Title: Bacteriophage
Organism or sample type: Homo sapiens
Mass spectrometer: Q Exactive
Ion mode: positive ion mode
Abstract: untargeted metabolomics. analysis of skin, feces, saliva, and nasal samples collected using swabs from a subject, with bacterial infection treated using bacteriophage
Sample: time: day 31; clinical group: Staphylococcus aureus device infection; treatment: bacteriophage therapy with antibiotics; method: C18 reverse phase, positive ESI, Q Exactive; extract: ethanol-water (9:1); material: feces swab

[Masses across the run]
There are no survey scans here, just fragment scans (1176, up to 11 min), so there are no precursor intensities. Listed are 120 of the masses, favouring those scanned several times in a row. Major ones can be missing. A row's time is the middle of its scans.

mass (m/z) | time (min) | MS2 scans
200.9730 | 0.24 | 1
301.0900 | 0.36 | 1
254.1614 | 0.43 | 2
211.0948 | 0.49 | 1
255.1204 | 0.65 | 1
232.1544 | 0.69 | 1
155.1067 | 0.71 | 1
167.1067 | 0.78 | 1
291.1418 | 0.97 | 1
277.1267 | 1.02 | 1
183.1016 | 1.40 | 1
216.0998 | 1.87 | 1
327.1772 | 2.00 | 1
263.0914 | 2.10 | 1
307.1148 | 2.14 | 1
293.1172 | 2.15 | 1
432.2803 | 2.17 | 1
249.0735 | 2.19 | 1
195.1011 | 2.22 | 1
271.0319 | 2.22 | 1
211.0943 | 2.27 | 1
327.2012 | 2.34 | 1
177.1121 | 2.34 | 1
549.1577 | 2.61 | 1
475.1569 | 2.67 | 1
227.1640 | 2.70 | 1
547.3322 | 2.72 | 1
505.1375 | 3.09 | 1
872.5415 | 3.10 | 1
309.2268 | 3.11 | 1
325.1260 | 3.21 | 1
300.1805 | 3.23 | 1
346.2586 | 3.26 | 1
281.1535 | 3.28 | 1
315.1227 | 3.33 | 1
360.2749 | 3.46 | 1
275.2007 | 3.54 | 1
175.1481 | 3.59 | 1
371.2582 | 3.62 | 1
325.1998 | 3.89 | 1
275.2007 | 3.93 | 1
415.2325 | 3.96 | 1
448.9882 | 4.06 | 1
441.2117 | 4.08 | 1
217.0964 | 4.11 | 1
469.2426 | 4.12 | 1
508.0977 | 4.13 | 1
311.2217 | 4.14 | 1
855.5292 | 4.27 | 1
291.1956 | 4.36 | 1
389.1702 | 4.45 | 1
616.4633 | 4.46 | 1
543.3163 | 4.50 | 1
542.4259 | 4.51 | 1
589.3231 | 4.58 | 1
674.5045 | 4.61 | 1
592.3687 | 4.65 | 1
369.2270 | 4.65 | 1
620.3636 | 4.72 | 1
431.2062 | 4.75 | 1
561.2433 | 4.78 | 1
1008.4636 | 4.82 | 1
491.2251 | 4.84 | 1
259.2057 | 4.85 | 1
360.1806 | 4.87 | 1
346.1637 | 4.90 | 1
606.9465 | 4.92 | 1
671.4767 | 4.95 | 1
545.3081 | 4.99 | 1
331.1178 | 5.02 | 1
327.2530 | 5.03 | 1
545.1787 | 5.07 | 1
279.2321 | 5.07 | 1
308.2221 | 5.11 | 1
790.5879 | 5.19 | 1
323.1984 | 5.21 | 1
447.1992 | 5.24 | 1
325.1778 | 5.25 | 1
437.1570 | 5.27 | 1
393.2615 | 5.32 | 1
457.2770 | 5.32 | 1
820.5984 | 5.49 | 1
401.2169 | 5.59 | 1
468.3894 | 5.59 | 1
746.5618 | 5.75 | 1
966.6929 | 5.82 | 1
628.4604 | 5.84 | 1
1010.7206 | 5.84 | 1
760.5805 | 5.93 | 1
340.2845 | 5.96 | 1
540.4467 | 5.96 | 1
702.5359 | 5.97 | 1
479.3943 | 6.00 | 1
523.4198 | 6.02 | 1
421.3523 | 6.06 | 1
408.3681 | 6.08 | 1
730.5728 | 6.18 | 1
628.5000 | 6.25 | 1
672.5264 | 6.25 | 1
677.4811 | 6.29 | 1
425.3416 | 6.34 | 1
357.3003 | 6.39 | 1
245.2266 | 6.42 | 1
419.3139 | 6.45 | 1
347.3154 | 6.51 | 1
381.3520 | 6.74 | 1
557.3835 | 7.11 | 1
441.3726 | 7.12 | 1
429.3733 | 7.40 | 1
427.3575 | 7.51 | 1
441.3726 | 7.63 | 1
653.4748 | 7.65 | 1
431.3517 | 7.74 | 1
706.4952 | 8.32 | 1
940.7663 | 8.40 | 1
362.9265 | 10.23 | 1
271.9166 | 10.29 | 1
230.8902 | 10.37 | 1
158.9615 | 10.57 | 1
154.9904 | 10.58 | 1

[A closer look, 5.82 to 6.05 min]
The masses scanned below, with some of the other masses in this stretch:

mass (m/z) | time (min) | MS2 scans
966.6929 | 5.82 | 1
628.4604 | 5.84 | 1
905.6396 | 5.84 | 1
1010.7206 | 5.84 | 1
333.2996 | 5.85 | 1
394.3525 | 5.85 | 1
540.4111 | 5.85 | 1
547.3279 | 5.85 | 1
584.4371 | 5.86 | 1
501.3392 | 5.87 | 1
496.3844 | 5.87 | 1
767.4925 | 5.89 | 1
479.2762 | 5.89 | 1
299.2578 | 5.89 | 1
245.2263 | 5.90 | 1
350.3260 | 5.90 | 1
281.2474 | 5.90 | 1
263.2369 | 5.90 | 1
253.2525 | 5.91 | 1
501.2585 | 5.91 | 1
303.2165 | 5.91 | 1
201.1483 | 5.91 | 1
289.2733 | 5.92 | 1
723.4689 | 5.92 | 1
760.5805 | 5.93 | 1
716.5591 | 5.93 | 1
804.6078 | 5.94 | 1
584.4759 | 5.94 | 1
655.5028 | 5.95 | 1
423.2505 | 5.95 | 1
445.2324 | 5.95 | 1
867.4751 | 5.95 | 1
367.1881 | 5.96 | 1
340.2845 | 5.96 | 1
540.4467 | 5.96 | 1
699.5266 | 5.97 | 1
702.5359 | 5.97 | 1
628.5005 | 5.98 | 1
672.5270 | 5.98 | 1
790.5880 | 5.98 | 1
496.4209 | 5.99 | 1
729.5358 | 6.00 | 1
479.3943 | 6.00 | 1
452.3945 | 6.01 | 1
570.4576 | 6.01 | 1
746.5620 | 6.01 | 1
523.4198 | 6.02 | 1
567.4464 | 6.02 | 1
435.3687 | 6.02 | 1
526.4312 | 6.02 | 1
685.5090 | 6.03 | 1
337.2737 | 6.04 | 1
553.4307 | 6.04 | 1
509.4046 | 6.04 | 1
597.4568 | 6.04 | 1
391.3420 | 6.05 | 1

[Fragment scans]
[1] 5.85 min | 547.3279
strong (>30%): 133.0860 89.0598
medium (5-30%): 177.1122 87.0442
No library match. Candidate ion formulas, none certain: C31H47O8+ 0.40. Low-mass fragments fit 133.0860 C6H13O3+, 89.0598 C4H9O2+, 87.0442 C4H7O2+. Commonly read as 133.0860 (polyethylene glycol unit), 89.0598 (polyethylene glycol unit), though other structures fit.

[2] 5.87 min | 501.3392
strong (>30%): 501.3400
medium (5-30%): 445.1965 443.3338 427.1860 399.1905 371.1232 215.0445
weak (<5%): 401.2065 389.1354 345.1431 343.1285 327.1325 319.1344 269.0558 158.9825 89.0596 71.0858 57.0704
The ion is C25H50NaO8+.

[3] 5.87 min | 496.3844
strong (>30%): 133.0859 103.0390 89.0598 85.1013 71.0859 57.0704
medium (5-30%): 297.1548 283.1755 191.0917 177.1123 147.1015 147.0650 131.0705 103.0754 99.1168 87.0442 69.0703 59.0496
Tentatively CCCCCCCCCCCCCOCCOCCOCCOCCOCCOCC(=O)O or a related isomer (C25H50O8, [M+NH4]+).
Assigned peaks: 297.1548: C12H25O8+; 283.1755: C12H27O7+; 191.0917: C8H15O5+; 177.1123: C8H17O4+; 147.1015: C7H15O3+; 147.0650: C6H11O4+; 133.0859: C6H13O3+; 131.0705: C6H11O3+; 103.0754: C5H11O2+; 103.0390: C4H7O3+; 99.1168: C7H15+; 89.0598: C4H9O2+; 87.0442: C4H7O2+; 85.1013: C6H13+; 71.0859: C5H11+; 69.0703: C5H9+; 59.0496: C3H7O+; 57.0704: C4H9+

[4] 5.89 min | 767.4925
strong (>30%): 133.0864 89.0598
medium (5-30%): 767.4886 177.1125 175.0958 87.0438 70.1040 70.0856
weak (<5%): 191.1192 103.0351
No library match. No formula scored well. Low-mass fragments fit 133.0864 C6H13O3+, 89.0598 C4H9O2+, 87.0438 C4H7O2+. Commonly read as 133.0864 (polyethylene glycol unit), 89.0598 (polyethylene glycol unit), though other structures fit.

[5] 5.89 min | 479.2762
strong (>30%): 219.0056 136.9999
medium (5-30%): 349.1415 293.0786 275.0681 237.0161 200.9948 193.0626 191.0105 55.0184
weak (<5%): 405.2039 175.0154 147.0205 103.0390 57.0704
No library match. Candidate ion formulas, none certain: C23H44O8P+ 0.65; C28H40NaO5+ 0.09. If right, neutral C23H43O8P, [M+H]+. If C23H44O8P+: assigned product ions: 349.1415 C15H26O7P+, 293.0786 C11H18O7P+, 237.0161 C7H10O7P+, 219.0056 C7H8O6P+, 200.9948 C7H6O5P+, 193.0626 C7H14O4P+, 191.0105 C6H8O5P+, 136.9999 C3H6O4P+, 57.0704 C4H9+, 55.0184 C3H3O+.

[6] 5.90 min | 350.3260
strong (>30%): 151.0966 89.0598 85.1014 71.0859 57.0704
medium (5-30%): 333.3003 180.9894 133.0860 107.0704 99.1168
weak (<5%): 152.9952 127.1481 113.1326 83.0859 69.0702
Tentatively 2-[2-(2-tridecoxyethoxy)ethoxy]ethanol, CCCCCCCCCCCCCOCCOCCOCCO or a related isomer (C19H40O4, [M+NH4]+).
Assigned peaks: 333.3003: C19H41O4+ (NH3 lost); 151.0966: C6H15O4+; 107.0704: C4H11O3+; 99.1168: C7H15+; 85.1014: C6H13+; 71.0859: C5H11+; 57.0704: C4H9+

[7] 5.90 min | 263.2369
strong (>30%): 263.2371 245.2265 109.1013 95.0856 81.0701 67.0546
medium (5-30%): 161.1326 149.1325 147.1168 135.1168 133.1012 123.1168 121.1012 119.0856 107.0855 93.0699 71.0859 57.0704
The ion is C18H31O+.
Assigned peaks: 263.2371: precursor; 245.2265: C18H29+ (H2O lost); 161.1326: C12H17+; 149.1325: C11H17+; 147.1168: C11H15+; 135.1168: C10H15+; 133.1012: C10H13+; 123.1168: C9H15+; 121.1012: C9H13+; 119.0856: C9H11+; 109.1013: C8H13+; 107.0855: C8H11+; 95.0856: C7H11+; 93.0699: C7H9+; 81.0701: C6H9+; 71.0859: C5H11+; 67.0546: C5H7+; 57.0704: C4H9+

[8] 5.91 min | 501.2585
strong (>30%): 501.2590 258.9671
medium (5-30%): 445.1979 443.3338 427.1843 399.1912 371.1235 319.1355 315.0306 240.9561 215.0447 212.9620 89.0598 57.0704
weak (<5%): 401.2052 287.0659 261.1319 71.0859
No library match. No formula scored well. Low-mass fragments fit 89.0598 C4H9O2+, 71.0859 C5H11+, 57.0704 C4H9+.

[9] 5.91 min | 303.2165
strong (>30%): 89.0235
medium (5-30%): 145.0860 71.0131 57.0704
Tentatively dibutyl 2-butoxybutanedioate, CCCCOC(=O)CC(OCCCC)C(=O)OCCCC (C16H30O5, [M+H]+).
Assigned peaks: 145.0860: C7H13O3+; 89.0235: C3H5O3+; 71.0131: C3H3O2+; 57.0704: C4H9+
Chance of each structure for C16H30O5 [M+H]+: dibutyl 2-butoxybutanedioate, CCCCOC(=O)CC(OCCCC)C(=O)OCCCC, p=0.60; bis(2-methylpropyl) 2-(2-methylpropoxy)butanedioate, CC(C)COC(=O)CC(OCC(C)C)C(=O)OCC(C)C, p=0.09; none of these, p=0.31

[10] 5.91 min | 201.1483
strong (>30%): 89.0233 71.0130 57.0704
C11H21O3+; most likely C11H20O3 as [M+H]+. No structure assigned.
Assigned peaks: 89.0233: C3H5O3+; 71.0130: C3H3O2+; 57.0704: C4H9+
Chance of each structure for C11H20O3 [M+H]+: octyl 3-oxopropanoate, CCCCCCCCOC(=O)CC=O, p=0.11; butyl 3-butoxyprop-2-enoate, CCCCOC=CC(=O)OCCCC, p=0.09; none of these, p=0.80

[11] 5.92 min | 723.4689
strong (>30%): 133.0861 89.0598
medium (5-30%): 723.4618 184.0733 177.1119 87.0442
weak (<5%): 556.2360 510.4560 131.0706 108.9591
Best ion formula, uncertain: C35H72KO12+. This ion alone may not settle the call.
Assigned peaks: 723.4618: precursor; 177.1119: C8H17O4+; 133.0861: C6H13O3+; 131.0706: C6H11O3+; 89.0598: C4H9O2+; 87.0442: C4H7O2+

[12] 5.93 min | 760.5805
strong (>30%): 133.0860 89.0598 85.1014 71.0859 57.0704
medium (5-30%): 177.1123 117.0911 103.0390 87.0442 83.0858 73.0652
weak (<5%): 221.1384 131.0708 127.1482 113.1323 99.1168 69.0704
Tentatively CCCCCCCCCCCCCCOCCOCCOCCOCCOCCOCCOCCOCCOCCOCCOCCOCCO or a related isomer (C38H78O13, [M+NH4]+).
Assigned peaks: 221.1384: C10H21O5+; 177.1123: C8H17O4+; 133.0860: C6H13O3+; 131.0708: C6H11O3+; 117.0911: C6H13O2+; 103.0390: C4H7O3+; 99.1168: C7H15+; 89.0598: C4H9O2+; 87.0442: C4H7O2+; 85.1014: C6H13+; 83.0858: C6H11+; 73.0652: C4H9O+; 71.0859: C5H11+; 69.0704: C5H9+; 57.0704: C4H9+

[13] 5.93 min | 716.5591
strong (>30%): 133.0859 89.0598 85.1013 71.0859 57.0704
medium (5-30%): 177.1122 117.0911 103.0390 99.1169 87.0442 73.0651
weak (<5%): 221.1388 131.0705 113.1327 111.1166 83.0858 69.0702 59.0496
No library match. No formula scored well. Low-mass fragments fit 133.0859 C6H13O3+, 117.0911 C6H13O2+, 103.0390 C4H7O3+, 99.1169 C7H15+, 89.0598 C4H9O2+, 87.0442 C4H7O2+, 85.1013 C6H13+, 73.0651 C4H9O+, 71.0859 C5H11+, 57.0704 C4H9+. Commonly read as 133.0859 (polyethylene glycol unit), 89.0598 (polyethylene glycol unit), though other structures fit.

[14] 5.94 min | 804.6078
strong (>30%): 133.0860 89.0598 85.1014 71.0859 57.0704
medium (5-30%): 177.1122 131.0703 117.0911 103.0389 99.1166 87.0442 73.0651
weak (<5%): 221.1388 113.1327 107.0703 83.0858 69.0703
Tentatively CCCCCCCCCCCCCCOCCOCCOCCOCCOCCOCCOCCOCCOCCOCCOCCOCCOCCO or a related isomer (C40H82O14, [M+NH4]+).
Assigned peaks: 177.1122: C8H17O4+; 133.0860: C6H13O3+; 131.0703: C6H11O3+; 117.0911: C6H13O2+; 107.0703: C4H11O3+; 103.0389: C4H7O3+; 99.1166: C7H15+; 89.0598: C4H9O2+; 87.0442: C4H7O2+; 85.1014: C6H13+; 73.0651: C4H9O+; 71.0859: C5H11+; 57.0704: C4H9+

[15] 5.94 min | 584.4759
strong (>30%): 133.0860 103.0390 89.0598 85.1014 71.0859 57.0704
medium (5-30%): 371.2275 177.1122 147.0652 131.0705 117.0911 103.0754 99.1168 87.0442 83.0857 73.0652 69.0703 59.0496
Tentatively CCCCCCCCCCCCCCOCCOCCOCCOCCOCCOCCOCCOCCO or a related isomer (C30H62O9, [M+NH4]+). Likely class: Organooxygen compounds.
Assigned peaks: 371.2275: C16H35O9+; 177.1122: C8H17O4+; 147.0652: C6H11O4+; 133.0860: C6H13O3+; 131.0705: C6H11O3+; 117.0911: C6H13O2+; 103.0754: C5H11O2+; 103.0390: C4H7O3+; 99.1168: C7H15+; 89.0598: C4H9O2+; 87.0442: C4H7O2+; 85.1014: C6H13+; 83.0857: C6H11+; 73.0652: C4H9O+; 71.0859: C5H11+; 69.0703: C5H9+; 59.0496: C3H7O+; 57.0704: C4H9+

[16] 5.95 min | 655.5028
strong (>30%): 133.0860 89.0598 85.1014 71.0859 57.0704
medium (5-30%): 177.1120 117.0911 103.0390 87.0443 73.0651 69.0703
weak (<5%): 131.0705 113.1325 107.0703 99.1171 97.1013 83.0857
Tentatively CCCCCCCCCCCCCCOCCOCCOCCOCCOCCOCCOCCOCCOCCOCCO or a related isomer (C34H70O11, [M+H]+). Likely class: Organooxygen compounds.
Assigned peaks: 177.1120: C8H17O4+; 133.0860: C6H13O3+; 131.0705: C6H11O3+; 117.0911: C6H13O2+; 103.0390: C4H7O3+; 99.1171: C7H15+; 89.0598: C4H9O2+; 87.0443: C4H7O2+; 85.1014: C6H13+; 83.0857: C6H11+; 73.0651: C4H9O+; 71.0859: C5H11+; 69.0703: C5H9+; 57.0704: C4H9+

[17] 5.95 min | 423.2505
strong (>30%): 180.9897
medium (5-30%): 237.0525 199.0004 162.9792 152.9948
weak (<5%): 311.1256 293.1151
[M+H]+ of C20H39O7P, probably dibutyl 2-dibutoxyphosphorylbutanedioate, CCCCOC(=O)CC(C(=O)OCCCC)P(=O)(OCCCC)OCCCC.
Assigned peaks: 237.0525: C8H14O6P+; 199.0004: C4H8O7P+; 180.9897: C4H6O6P+; 162.9792: C4H4O5P+; 152.9948: C3H6O5P+
Chance of each structure for C20H39O7P [M+H]+: dibutyl 2-dibutoxyphosphorylbutanedioate, CCCCOC(=O)CC(C(=O)OCCCC)P(=O)(OCCCC)OCCCC, p=0.75; none of these, p=0.25

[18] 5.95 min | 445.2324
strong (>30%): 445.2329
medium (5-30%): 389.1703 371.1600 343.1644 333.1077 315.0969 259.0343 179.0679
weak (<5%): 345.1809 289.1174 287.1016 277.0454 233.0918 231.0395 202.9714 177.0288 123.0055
Appears at about the same time as scan 17, and together they fit one molecule, C20H39O7P, as [M+H]+ there and [M+Na]+ here. Tentatively dibutyl 2-dibutoxyphosphorylbutanedioate, CCCCOC(=O)CC(C(=O)OCCCC)P(=O)(OCCCC)OCCCC (C20H39O7P, [M+Na]+). Likely class: Organic phosphonic acids and derivatives.
Assigned peaks: 445.2329: precursor; 389.1703: C16H31NaO7P+ (C4H8 lost); 371.1600: C16H29NaO6P+ (C4H10O lost); 345.1809: C15H31NaO5P+; 343.1644: C15H29NaO5P+; 333.1077: C12H23NaO7P+; 315.0969: C12H21NaO6P+; 289.1174: C11H23NaO5P+; 287.1016: C11H21NaO5P+; 277.0454: C8H15NaO7P+; 259.0343: C8H13NaO6P+; 231.0395: C7H13NaO5P+; 179.0679: C8H12NaO3+; 177.0288: C4H11NaO4P+
Chance of each structure for C20H39O7P [M+Na]+: dibutyl 2-dibutoxyphosphorylbutanedioate, CCCCOC(=O)CC(C(=O)OCCCC)P(=O)(OCCCC)OCCCC, p=0.54; CC(C)COC(=O)CC(C(=O)OCC(C)C)P(=O)(OCC(C)C)OCC(C)C (in silico), p=0.06; none of these, p=0.40

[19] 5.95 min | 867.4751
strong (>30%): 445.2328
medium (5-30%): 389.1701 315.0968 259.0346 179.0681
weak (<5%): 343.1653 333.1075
Elutes with scan 17, and the two masses fit one molecule, C20H39O7P, as [M+H]+ there and [2M+Na]+ here. So this ion is probably C40H78NaO14P2+.
Assigned peaks: 445.2328: C20H39NaO7P+; 389.1701: C16H31NaO7P+; 315.0968: C12H21NaO6P+; 259.0346: C8H13NaO6P+; 179.0681: C8H12NaO3+

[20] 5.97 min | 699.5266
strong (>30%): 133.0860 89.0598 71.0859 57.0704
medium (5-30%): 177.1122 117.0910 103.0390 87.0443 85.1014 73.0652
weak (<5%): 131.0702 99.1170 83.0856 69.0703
Tentatively CCCCCCCCCCCCCCOCCOCCOCCOCCOCCOCCOCCOCCOCCOCCOCCO or a related isomer (C36H74O12, [M+H]+).
Assigned peaks: 177.1122: C8H17O4+; 133.0860: C6H13O3+; 131.0702: C6H11O3+; 117.0910: C6H13O2+; 103.0390: C4H7O3+; 89.0598: C4H9O2+; 87.0443: C4H7O2+; 85.1014: C6H13+; 83.0856: C6H11+; 73.0652: C4H9O+; 71.0859: C5H11+; 57.0704: C4H9+

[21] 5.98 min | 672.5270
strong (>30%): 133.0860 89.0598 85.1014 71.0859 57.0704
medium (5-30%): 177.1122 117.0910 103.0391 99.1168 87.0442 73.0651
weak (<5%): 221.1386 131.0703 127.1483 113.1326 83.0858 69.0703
Appears at about the same time as scan 16, and together they fit one molecule, C34H70O11, as [M+H]+ there and [M+NH4]+ here. Tentatively CCCCCCCCCCCCCCOCCOCCOCCOCCOCCOCCOCCOCCOCCOCCO or a related isomer (C34H70O11, [M+NH4]+). Likely class: Organooxygen compounds.
Assigned peaks: 177.1122: C8H17O4+; 133.0860: C6H13O3+; 117.0910: C6H13O2+; 103.0391: C4H7O3+; 99.1168: C7H15+; 89.0598: C4H9O2+; 87.0442: C4H7O2+; 85.1014: C6H13+; 83.0858: C6H11+; 73.0651: C4H9O+; 71.0859: C5H11+; 57.0704: C4H9+

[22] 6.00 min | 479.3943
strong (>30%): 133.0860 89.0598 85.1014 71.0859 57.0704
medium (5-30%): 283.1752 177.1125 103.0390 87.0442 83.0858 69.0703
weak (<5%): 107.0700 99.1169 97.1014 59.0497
Tentatively 3,6,9,12,15,18-Hexaoxadotriacontan-1-ol, CCCCCCCCCCCCCCOCCOCCOCCOCCOCCOCCO or a related isomer (C26H54O7, [M+H]+).
Assigned peaks: 283.1752: C12H27O7+; 103.0390: C4H7O3+; 99.1169: C7H15+; 87.0442: C4H7O2+; 85.1014: C6H13+; 83.0858: C6H11+; 71.0859: C5H11+; 69.0703: C5H9+; 57.0704: C4H9+

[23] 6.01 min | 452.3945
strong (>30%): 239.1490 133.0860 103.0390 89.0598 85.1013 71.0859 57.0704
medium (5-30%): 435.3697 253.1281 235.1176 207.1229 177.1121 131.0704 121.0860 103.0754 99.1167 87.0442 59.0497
Tentatively CCCCCCCCCCCCCCOCCOCCOCCOCCOCCO or a related isomer (C24H50O6, [M+NH4]+).
Assigned peaks: 435.3697: C24H51O6+ (NH3 lost); 239.1490: C10H23O6+; 207.1229: C9H19O5+; 131.0704: C6H11O3+; 121.0860: C5H13O3+; 103.0754: C5H11O2+; 103.0390: C4H7O3+; 99.1167: C7H15+; 87.0442: C4H7O2+; 85.1013: C6H13+; 71.0859: C5H11+; 59.0497: C3H7O+; 57.0704: C4H9+

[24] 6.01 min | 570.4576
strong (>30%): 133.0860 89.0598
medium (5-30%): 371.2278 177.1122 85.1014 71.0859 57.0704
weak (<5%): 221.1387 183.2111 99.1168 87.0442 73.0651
Tentatively CCCCCCCCCCCCCOCCOCCOCCOCCOCCOCCOCCOCCO or a related isomer (C29H60O9, [M+NH4]+).
Assigned peaks: 371.2278: C16H35O9+; 177.1122: C8H17O4+; 133.0860: C6H13O3+; 89.0598: C4H9O2+; 87.0442: C4H7O2+; 85.1014: C6H13+; 71.0859: C5H11+; 57.0704: C4H9+
Chance of each structure for C29H60O9 [M+NH4]+: CCCCCCCCCCCCCOCCOCCOCCOCCOCCOCCOCCOCCO, p=0.41; CC(C)CCCCCCCCCCOCCOCCOCCOCCOCCOCCOCCOCCO, p=0.10; none of these, p=0.49

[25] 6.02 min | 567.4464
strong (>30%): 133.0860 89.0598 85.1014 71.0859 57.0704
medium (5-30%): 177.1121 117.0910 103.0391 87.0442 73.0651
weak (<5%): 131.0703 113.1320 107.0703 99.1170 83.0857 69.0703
Tentatively CCCCCCCCCCCCCCOCCOCCOCCOCCOCCOCCOCCOCCO or a related isomer (C30H62O9, [M+H]+).
Assigned peaks: 177.1121: C8H17O4+; 133.0860: C6H13O3+; 117.0910: C6H13O2+; 103.0391: C4H7O3+; 99.1170: C7H15+; 89.0598: C4H9O2+; 87.0442: C4H7O2+; 85.1014: C6H13+; 83.0857: C6H11+; 73.0651: C4H9O+; 71.0859: C5H11+; 69.0703: C5H9+; 57.0704: C4H9+

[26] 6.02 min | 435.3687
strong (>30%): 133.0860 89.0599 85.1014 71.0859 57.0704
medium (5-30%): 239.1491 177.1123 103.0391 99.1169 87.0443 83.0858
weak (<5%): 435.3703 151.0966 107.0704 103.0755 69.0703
Appears at about the same time as scan 23, and the two masses fit one molecule, C24H50O6, as [M+NH4]+ there and [M+H]+ here. Tentatively CCCCCCCCCCCCCCOCCOCCOCCOCCOCCO or a related isomer (C24H50O6, [M+H]+).
Assigned peaks: 435.3703: precursor; 239.1491: C10H23O6+; 151.0966: C6H15O4+; 103.0755: C5H11O2+; 103.0391: C4H7O3+; 99.1169: C7H15+; 87.0443: C4H7O2+; 85.1014: C6H13+; 83.0858: C6H11+; 71.0859: C5H11+; 69.0703: C5H9+; 57.0704: C4H9+

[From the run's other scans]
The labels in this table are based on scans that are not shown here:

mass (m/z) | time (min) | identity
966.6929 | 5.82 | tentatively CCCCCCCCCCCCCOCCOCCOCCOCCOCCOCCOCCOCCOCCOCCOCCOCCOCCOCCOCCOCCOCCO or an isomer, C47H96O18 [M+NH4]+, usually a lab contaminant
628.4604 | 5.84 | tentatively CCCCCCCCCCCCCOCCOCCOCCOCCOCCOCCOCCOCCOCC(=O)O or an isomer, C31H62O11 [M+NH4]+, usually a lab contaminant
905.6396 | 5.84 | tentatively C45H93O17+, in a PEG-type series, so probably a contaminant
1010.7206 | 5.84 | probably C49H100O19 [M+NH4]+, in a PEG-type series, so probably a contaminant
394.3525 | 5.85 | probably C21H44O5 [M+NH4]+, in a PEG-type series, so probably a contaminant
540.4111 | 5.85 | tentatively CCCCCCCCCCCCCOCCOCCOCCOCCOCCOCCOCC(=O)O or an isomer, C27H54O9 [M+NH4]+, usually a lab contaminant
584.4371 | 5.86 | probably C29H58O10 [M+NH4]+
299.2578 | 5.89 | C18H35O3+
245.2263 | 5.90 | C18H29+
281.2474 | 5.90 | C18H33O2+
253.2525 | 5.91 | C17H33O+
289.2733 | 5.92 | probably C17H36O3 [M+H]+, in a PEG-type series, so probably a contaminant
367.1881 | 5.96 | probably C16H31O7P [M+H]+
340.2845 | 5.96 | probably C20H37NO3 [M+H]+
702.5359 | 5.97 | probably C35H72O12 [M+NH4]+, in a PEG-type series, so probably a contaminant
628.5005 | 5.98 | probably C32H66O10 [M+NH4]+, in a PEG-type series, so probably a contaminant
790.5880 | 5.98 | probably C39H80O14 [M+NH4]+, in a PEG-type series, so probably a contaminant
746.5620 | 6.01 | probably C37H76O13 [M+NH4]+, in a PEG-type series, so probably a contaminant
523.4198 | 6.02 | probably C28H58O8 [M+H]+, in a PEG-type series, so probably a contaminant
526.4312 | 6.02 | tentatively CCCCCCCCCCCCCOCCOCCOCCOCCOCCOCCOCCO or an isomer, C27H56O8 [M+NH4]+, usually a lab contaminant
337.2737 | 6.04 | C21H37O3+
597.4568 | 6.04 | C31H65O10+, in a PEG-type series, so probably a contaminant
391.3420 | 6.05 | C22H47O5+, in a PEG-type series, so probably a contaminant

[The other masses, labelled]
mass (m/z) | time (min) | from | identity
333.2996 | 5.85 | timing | probably [M+H]+ of the molecule that gives 350.3260 (tentatively 2-[2-(2-tridecoxyethoxy)ethoxy]ethanol or an isomer), usually a lab contaminant
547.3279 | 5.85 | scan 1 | no label
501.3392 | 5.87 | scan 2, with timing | probably [M+Na]+ of the molecule that gives 496.3844 (tentatively CCCCCCCCCCCCCOCCOCCOCCOCCOCCOCC(=O)O or an isomer), usually a lab contaminant
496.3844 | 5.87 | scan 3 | tentatively CCCCCCCCCCCCCOCCOCCOCCOCCOCCOCC(=O)O or an isomer, C25H50O8 [M+NH4]+, usually a lab contaminant
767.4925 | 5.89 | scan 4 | no label
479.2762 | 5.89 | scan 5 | no label
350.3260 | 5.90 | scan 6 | tentatively 2-[2-(2-tridecoxyethoxy)ethoxy]ethanol or an isomer, C19H40O4 [M+NH4]+, usually a lab contaminant
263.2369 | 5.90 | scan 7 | C18H31O+
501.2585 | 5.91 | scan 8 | no label
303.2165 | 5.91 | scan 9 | tentatively dibutyl 2-butoxybutanedioate, C16H30O5 [M+H]+, usually a lab contaminant
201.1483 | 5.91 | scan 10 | probably C11H20O3 [M+H]+
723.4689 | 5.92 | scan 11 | tentatively C35H72KO12+
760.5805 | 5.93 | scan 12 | tentatively CCCCCCCCCCCCCCOCCOCCOCCOCCOCCOCCOCCOCCOCCOCCOCCOCCO or an isomer, C38H78O13 [M+NH4]+, usually a lab contaminant
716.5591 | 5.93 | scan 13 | no label
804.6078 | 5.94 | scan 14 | tentatively CCCCCCCCCCCCCCOCCOCCOCCOCCOCCOCCOCCOCCOCCOCCOCCOCCOCCO or an isomer, C40H82O14 [M+NH4]+, usually a lab contaminant
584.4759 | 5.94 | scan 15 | tentatively CCCCCCCCCCCCCCOCCOCCOCCOCCOCCOCCOCCOCCO or an isomer, C30H62O9 [M+NH4]+, usually a lab contaminant
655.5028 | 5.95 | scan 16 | tentatively CCCCCCCCCCCCCCOCCOCCOCCOCCOCCOCCOCCOCCOCCOCCO or an isomer, C34H70O11 [M+H]+, usually a lab contaminant
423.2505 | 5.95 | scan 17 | likely dibutyl 2-dibutoxyphosphorylbutanedioate, C20H39O7P [M+H]+, usually a lab contaminant
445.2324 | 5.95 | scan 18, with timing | probably [M+Na]+ of the molecule that gives 423.2505 (likely dibutyl 2-dibutoxyphosphorylbutanedioate), usually a lab contaminant
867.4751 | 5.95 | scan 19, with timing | probably [2M+Na]+ of the molecule that gives 423.2505 (likely dibutyl 2-dibutoxyphosphorylbutanedioate), usually a lab contaminant
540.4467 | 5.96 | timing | probably [M+NH4]+ of the molecule that gives 523.4198 (C28H58O8), in a PEG-type series, so probably a contaminant
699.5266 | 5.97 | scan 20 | tentatively CCCCCCCCCCCCCCOCCOCCOCCOCCOCCOCCOCCOCCOCCOCCOCCO or an isomer, C36H74O12 [M+H]+, usually a lab contaminant
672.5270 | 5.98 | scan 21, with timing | probably [M+NH4]+ of the molecule that gives 655.5028 (C34H70O11), usually a lab contaminant
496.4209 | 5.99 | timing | probably [M+NH4]+ of the molecule that gives 479.3943 (tentatively 3,6,9,12,15,18-Hexaoxadotriacontan-1-ol or an isomer), usually a lab contaminant
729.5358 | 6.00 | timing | probably [M+H]+ of the molecule that gives 746.5620 (C37H76O13), in a PEG-type series, so probably a contaminant
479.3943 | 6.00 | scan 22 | tentatively 3,6,9,12,15,18-Hexaoxadotriacontan-1-ol or an isomer, C26H54O7 [M+H]+, usually a lab contaminant
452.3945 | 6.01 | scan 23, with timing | probably [M+NH4]+ of the molecule that gives 435.3687 (tentatively CCCCCCCCCCCCCCOCCOCCOCCOCCOCCO or an isomer), usually a lab contaminant
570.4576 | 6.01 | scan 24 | tentatively CCCCCCCCCCCCCOCCOCCOCCOCCOCCOCCOCCOCCO or an isomer, C29H60O9 [M+NH4]+, usually a lab contaminant
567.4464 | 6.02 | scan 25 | tentatively CCCCCCCCCCCCCCOCCOCCOCCOCCOCCOCCOCCOCCO or an isomer, C30H62O9 [M+H]+, usually a lab contaminant
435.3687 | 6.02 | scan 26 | tentatively CCCCCCCCCCCCCCOCCOCCOCCOCCOCCO or an isomer, C24H50O6 [M+H]+, usually a lab contaminant
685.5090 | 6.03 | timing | probably [M+H]+ of the molecule that gives 702.5359 (C35H72O12), in a PEG-type series, so probably a contaminant
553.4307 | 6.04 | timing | probably [M+H]+ of the molecule that gives 570.4576 (tentatively CCCCCCCCCCCCCOCCOCCOCCOCCOCCOCCOCCOCCO or an isomer), usually a lab contaminant
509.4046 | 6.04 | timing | probably [M+H]+ of the molecule that gives 526.4312 (tentatively CCCCCCCCCCCCCOCCOCCOCCOCCOCCOCCOCCO or an isomer), usually a lab contaminant

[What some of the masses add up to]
- At 5.87 min, 2 masses probably come from one molecule, tentatively CCCCCCCCCCCCCOCCOCCOCCOCCOCCOCC(=O)O or an isomer (C25H50O8), usually a lab contaminant: 496.3844 [M+NH4]+ and 501.3392 [M+Na]+.
- At 5.90 min, 2 masses probably come from one molecule, tentatively 2-[2-(2-tridecoxyethoxy)ethoxy]ethanol or an isomer (C19H40O4), usually a lab contaminant: 350.3260 [M+NH4]+ and 333.2996 [M+H]+.
- At 5.95 min, 2 masses probably come from one molecule, tentatively CCCCCCCCCCCCCCOCCOCCOCCOCCOCCOCCOCCOCCOCCOCCO or an isomer (C34H70O11), usually a lab contaminant: 655.5028 [M+H]+ and 672.5270 [M+NH4]+.
- At 5.95 min, 3 masses probably come from one molecule, likely dibutyl 2-dibutoxyphosphorylbutanedioate (C20H39O7P), usually a lab contaminant: 423.2505 [M+H]+, 445.2324 [M+Na]+ and 867.4751 [2M+Na]+.
- At 5.97 min, 2 masses probably come from one molecule, C35H72O12, in a PEG-type series, so probably a contaminant: 702.5359 [M+NH4]+ and 685.5090 [M+H]+.
- At 6.00 min, 2 masses probably come from one molecule, tentatively 3,6,9,12,15,18-Hexaoxadotriacontan-1-ol or an isomer (C26H54O7), usually a lab contaminant: 479.3943 [M+H]+ and 496.4209 [M+NH4]+.
- At 6.01 min, 2 masses probably come from one molecule, tentatively CCCCCCCCCCCCCOCCOCCOCCOCCOCCOCCOCCOCCO or an isomer (C29H60O9), usually a lab contaminant: 570.4576 [M+NH4]+ and 553.4307 [M+H]+.
- At 6.01 min, 2 masses probably come from one molecule, C37H76O13, in a PEG-type series, so probably a contaminant: 746.5620 [M+NH4]+ and 729.5358 [M+H]+.
- At 6.02 min, 2 masses probably come from one molecule, C28H58O8, in a PEG-type series, so probably a contaminant: 523.4198 [M+H]+ and 540.4467 [M+NH4]+.
- At 6.02 min, 2 masses probably come from one molecule, tentatively CCCCCCCCCCCCCCOCCOCCOCCOCCOCCO or an isomer (C24H50O6), usually a lab contaminant: 435.3687 [M+H]+ and 452.3945 [M+NH4]+.
- At 6.02 min, 2 masses probably come from one molecule, tentatively CCCCCCCCCCCCCOCCOCCOCCOCCOCCOCCOCCO or an isomer (C27H56O8), usually a lab contaminant: 526.4312 [M+NH4]+ and 509.4046 [M+H]+.